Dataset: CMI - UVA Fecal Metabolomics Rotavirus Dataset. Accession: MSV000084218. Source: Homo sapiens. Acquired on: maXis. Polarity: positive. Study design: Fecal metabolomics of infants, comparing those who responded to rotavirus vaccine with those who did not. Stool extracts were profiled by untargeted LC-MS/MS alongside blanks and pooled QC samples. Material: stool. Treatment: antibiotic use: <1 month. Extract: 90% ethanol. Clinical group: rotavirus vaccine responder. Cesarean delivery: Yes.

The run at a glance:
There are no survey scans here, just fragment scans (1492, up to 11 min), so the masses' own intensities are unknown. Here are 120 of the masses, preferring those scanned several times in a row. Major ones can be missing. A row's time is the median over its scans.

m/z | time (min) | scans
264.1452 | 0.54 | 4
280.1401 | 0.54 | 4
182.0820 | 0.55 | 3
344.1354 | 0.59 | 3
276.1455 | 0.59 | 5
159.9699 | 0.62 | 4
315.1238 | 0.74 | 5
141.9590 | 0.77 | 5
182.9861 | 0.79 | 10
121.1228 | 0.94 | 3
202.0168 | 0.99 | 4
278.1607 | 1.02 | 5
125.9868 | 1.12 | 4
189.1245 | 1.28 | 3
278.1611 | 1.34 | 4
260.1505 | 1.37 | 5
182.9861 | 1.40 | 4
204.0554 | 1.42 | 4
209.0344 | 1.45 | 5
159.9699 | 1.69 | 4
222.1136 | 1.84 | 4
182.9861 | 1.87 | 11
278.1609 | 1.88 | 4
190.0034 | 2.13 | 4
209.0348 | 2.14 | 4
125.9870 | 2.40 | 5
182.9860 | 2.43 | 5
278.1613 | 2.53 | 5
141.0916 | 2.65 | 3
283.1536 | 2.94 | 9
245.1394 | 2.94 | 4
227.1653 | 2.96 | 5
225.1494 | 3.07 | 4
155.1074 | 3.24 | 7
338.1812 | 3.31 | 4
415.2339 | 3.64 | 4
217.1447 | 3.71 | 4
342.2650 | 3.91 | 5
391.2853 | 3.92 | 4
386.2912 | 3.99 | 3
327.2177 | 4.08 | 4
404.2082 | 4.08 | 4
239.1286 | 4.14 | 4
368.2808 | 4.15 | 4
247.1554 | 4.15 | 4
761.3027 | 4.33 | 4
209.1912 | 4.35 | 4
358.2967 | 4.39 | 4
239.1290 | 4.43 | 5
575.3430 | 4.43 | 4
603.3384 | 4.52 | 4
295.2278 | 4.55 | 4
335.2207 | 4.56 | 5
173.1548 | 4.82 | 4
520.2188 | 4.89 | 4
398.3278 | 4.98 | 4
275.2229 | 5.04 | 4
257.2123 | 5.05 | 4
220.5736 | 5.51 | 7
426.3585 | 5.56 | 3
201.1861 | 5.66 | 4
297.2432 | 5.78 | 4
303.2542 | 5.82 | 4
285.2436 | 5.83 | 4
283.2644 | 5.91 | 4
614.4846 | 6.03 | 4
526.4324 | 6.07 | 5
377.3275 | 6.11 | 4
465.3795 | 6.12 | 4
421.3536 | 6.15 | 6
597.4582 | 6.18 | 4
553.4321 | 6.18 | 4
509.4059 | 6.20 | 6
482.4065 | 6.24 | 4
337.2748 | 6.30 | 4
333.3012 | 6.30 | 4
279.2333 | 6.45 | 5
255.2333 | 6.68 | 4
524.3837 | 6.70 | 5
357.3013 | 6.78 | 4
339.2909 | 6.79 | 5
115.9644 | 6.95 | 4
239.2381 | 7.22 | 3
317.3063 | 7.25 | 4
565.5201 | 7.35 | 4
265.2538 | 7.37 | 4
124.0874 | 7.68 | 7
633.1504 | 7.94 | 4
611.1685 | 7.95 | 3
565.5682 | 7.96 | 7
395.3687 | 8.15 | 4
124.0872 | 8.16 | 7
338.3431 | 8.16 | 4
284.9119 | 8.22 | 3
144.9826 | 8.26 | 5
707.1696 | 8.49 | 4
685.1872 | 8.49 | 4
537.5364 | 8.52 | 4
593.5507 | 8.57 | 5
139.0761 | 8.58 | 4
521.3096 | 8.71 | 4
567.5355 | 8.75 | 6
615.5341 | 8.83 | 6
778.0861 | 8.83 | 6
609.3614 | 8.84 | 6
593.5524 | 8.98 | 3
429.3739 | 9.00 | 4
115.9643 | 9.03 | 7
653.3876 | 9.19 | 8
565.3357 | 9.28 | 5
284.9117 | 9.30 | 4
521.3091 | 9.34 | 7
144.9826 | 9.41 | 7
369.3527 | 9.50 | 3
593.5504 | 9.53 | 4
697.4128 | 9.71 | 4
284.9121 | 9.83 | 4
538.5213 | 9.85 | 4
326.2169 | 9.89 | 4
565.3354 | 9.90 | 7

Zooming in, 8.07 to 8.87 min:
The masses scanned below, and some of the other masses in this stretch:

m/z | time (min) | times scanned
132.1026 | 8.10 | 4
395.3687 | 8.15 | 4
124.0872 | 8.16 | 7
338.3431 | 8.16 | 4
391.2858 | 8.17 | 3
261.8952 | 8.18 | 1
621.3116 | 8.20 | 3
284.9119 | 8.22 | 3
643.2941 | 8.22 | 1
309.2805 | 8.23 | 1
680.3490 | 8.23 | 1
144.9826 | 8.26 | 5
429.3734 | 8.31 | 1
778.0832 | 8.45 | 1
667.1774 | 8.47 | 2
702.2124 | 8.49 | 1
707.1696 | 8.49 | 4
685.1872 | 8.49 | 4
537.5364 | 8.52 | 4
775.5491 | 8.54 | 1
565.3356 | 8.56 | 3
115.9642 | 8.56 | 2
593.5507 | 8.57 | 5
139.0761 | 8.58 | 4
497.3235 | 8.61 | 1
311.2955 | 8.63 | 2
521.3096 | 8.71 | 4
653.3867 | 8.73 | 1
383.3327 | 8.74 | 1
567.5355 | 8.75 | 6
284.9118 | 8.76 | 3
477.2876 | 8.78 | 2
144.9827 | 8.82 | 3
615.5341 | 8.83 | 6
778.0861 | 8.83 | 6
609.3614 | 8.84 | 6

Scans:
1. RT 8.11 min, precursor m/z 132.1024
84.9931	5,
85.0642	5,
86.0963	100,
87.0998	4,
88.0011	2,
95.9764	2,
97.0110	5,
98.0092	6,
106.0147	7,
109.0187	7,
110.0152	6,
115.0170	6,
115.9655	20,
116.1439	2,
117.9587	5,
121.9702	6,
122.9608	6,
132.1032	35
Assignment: Tentatively Leucine, CC(C)CC(N)C(=O)O or a related isomer (C6H13NO2, [M+H]+). This scan alone may not settle the call. Estimated probability 0.60.
Peaks:
  132.1032 C6H14NO2+ (precursor)
  86.0963 C5H12N+ loss of CH2O2
  85.0642 C5H9O+ loss of CH5NO

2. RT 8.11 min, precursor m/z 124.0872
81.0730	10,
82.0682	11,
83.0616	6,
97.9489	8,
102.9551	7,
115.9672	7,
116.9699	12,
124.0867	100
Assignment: Tentative composition C6H10N3+.

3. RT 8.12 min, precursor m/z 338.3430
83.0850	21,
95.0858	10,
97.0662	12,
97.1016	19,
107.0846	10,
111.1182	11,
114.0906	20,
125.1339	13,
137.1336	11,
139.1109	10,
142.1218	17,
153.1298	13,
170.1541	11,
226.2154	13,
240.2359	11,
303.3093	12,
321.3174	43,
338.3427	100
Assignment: Likely the lipid FA 22:1 amide (C22H43NO, [M+H]+).

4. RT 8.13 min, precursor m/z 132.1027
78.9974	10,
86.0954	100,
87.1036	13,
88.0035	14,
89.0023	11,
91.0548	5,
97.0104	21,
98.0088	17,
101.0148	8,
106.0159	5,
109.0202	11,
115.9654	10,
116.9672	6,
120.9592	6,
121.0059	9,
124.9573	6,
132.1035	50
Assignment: Composition C6H14NO2+; not identified further. This scan alone may not settle the call.

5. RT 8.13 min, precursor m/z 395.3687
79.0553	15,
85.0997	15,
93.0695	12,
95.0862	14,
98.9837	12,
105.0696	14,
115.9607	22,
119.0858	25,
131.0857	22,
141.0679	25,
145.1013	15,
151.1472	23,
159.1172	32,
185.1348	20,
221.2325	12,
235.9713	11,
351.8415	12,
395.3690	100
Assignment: Tentative composition C29H47+.

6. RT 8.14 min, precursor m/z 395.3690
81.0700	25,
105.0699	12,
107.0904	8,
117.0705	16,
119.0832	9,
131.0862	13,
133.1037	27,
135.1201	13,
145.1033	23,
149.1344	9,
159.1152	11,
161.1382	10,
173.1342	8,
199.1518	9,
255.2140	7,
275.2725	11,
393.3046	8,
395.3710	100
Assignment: Tentative composition C29H47+.

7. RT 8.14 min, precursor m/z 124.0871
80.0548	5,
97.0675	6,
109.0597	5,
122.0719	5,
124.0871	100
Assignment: Composition C6H10N3+; not identified further. This scan alone may not settle the call.

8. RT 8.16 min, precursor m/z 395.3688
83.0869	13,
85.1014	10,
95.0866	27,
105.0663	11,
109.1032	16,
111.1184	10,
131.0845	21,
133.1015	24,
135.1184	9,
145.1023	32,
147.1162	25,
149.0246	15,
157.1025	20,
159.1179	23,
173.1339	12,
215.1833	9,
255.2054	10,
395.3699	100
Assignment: Composition C29H47+; not identified further.

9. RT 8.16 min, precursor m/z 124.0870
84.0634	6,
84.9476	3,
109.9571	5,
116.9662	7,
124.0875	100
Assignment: Composition C6H10N3+; not identified further. This scan alone may not settle the call.

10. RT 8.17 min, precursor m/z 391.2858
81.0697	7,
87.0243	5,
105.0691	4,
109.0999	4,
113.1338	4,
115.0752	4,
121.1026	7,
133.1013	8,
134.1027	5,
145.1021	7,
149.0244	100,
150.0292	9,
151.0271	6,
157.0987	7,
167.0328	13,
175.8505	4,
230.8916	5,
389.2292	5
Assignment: C24H39O4+; most likely C24H38O4 as [M+H]+. No structure assigned. Estimated probability 0.90. Likely class: Benzene and substituted derivatives.
Peaks:
  149.0244 C8H5O3+
  145.1021 C11H13+
  133.1013 C10H13+
  121.1026 C9H13+
  113.1338 C8H17+
  81.0697 C6H9+

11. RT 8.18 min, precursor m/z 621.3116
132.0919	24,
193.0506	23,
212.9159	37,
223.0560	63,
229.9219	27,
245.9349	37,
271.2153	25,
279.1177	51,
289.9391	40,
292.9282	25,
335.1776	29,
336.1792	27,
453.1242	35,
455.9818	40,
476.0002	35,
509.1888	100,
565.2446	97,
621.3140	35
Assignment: Composition C33H51O7P2+; not identified further. This scan alone may not settle the call. Some main peaks are unassigned, so the spectrum may be mixed.

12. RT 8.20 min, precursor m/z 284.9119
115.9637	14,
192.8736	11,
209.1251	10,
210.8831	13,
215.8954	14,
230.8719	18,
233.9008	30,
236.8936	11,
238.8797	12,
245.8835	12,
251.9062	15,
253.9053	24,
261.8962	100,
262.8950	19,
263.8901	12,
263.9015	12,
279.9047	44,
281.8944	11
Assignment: Reads as inorganic or metal-containing ion. Estimated probability 0.65.

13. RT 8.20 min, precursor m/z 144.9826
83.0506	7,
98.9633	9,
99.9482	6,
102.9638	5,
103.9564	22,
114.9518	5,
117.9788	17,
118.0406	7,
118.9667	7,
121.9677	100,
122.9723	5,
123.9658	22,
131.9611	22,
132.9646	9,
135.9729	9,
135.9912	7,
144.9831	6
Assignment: Reads as inorganic or metal-containing ion. Estimated probability 0.80.

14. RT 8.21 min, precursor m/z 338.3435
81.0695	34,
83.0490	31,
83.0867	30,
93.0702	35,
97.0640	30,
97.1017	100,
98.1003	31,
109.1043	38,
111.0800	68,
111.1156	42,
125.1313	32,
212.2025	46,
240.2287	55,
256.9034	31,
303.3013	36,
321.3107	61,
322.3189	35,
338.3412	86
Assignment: Likely the lipid FA 22:1 amide (C22H43NO, [M+H]+).

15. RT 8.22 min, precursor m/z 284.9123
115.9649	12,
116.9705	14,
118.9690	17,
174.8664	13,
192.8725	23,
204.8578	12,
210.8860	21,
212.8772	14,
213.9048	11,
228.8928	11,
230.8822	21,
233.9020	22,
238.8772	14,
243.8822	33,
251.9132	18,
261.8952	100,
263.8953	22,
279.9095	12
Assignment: Reads as inorganic or metal-containing ion. Estimated probability 0.65.

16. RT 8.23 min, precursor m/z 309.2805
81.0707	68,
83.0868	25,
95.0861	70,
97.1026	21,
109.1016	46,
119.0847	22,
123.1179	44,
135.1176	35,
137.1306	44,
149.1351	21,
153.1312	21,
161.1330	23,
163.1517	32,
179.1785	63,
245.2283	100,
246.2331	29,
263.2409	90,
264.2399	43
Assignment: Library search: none. No formula scored well. Fragments with one fitting formula: 135.1176 C10H15+, 123.1179 C9H15+, 109.1016 C8H13+, 95.0861 C7H11+, 81.0707 C6H9+.

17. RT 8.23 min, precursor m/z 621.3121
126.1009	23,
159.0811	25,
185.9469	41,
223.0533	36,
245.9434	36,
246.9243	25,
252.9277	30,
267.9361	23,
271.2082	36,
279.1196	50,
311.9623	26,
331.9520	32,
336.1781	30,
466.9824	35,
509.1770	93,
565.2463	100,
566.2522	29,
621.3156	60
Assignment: Composition C33H51O7P2+; not identified further. This scan alone may not settle the call. Some main peaks are unassigned, so the spectrum may be mixed.

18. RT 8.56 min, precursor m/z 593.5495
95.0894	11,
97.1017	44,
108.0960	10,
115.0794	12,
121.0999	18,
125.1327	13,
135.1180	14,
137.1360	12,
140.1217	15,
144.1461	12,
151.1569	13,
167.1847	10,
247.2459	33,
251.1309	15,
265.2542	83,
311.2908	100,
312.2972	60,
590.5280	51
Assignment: Tentative composition C38H73O4+. This scan alone may not settle the call. Some main peaks are unassigned, so the spectrum may be mixed.

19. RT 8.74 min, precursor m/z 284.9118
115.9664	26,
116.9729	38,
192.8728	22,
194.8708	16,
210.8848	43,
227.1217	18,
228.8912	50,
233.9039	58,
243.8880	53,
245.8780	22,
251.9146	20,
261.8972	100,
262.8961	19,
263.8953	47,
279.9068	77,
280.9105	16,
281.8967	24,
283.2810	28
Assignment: Reads as inorganic or metal-containing ion. Estimated probability 0.65.

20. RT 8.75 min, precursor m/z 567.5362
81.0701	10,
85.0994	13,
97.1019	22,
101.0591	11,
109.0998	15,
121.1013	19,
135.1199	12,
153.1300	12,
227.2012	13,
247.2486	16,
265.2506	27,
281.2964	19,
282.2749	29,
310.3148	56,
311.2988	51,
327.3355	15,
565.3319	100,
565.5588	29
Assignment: Composition C36H71O4+; not identified further. This scan alone may not settle the call. Some main peaks are unassigned, so the spectrum may be mixed.

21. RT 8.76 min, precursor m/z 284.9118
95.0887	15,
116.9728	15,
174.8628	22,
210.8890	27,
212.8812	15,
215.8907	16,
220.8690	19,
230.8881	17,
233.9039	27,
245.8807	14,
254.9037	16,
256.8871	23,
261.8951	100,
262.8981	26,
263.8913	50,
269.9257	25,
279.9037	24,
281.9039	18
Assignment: Reads as inorganic or metal-containing ion. Estimated probability 0.65.

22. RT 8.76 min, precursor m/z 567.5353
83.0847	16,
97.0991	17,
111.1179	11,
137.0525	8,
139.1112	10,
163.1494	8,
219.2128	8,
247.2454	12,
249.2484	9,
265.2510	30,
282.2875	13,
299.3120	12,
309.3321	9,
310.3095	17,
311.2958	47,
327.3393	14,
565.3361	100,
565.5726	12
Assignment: Composition C36H71O4+; not identified further. This scan alone may not settle the call. Some main peaks are unassigned, so the spectrum may be mixed.

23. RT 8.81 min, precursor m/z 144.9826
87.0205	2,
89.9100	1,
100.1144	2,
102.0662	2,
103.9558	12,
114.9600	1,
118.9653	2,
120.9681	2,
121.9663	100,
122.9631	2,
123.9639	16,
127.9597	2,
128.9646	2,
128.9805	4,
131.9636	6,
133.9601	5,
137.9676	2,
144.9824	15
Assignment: Reads as inorganic or metal-containing ion. Estimated probability 0.80.

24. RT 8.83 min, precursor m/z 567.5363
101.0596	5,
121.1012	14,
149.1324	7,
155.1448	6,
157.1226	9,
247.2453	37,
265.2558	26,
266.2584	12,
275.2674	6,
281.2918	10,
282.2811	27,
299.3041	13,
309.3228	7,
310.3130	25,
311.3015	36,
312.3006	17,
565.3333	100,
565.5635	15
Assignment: Composition C36H71O4+; not identified further. This scan alone may not settle the call. Some main peaks are unassigned, so the spectrum may be mixed.

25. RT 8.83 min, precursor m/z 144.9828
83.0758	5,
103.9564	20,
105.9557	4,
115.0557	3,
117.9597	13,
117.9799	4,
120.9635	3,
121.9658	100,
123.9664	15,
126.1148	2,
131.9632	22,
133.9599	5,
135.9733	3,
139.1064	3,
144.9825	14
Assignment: Reads as inorganic or metal-containing ion. Estimated probability 0.80.

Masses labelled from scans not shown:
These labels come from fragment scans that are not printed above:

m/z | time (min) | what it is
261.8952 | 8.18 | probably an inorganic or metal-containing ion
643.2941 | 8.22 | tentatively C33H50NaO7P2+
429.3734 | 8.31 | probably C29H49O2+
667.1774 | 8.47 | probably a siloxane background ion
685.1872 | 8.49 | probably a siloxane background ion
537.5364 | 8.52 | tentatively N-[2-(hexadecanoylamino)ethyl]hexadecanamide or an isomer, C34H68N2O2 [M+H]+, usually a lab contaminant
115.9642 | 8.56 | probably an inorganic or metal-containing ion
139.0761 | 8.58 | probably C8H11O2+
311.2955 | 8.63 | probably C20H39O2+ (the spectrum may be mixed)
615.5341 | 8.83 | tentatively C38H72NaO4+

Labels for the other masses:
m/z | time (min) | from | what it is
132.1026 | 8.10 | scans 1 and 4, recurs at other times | tentatively Leucine or an isomer, C6H13NO2 [M+H]+ (perhaps background, or a peak's tail)
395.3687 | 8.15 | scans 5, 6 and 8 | tentatively C29H47+
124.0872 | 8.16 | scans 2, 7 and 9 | tentatively C6H10N3+
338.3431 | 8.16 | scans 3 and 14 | likely FA 22:1 amide, C22H43NO [M+H]+, usually a lab contaminant
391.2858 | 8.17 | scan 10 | probably C24H38O4 [M+H]+
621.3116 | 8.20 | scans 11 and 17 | probably C33H51O7P2+ (the spectrum may be mixed)
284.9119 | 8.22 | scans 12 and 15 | probably an inorganic or metal-containing ion
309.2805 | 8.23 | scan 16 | unknown
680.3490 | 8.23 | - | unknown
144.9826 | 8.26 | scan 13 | probably an inorganic or metal-containing ion
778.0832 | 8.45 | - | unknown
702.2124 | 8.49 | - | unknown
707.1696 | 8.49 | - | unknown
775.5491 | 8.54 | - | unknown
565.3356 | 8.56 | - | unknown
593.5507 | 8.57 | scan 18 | tentatively C38H73O4+ (the spectrum may be mixed)
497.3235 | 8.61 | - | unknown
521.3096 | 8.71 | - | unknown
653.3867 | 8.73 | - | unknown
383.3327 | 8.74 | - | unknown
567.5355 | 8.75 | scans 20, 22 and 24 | probably C36H71O4+ (the spectrum may be mixed)
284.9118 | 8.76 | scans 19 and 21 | probably an inorganic or metal-containing ion
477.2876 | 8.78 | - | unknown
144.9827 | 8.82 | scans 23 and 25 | probably an inorganic or metal-containing ion
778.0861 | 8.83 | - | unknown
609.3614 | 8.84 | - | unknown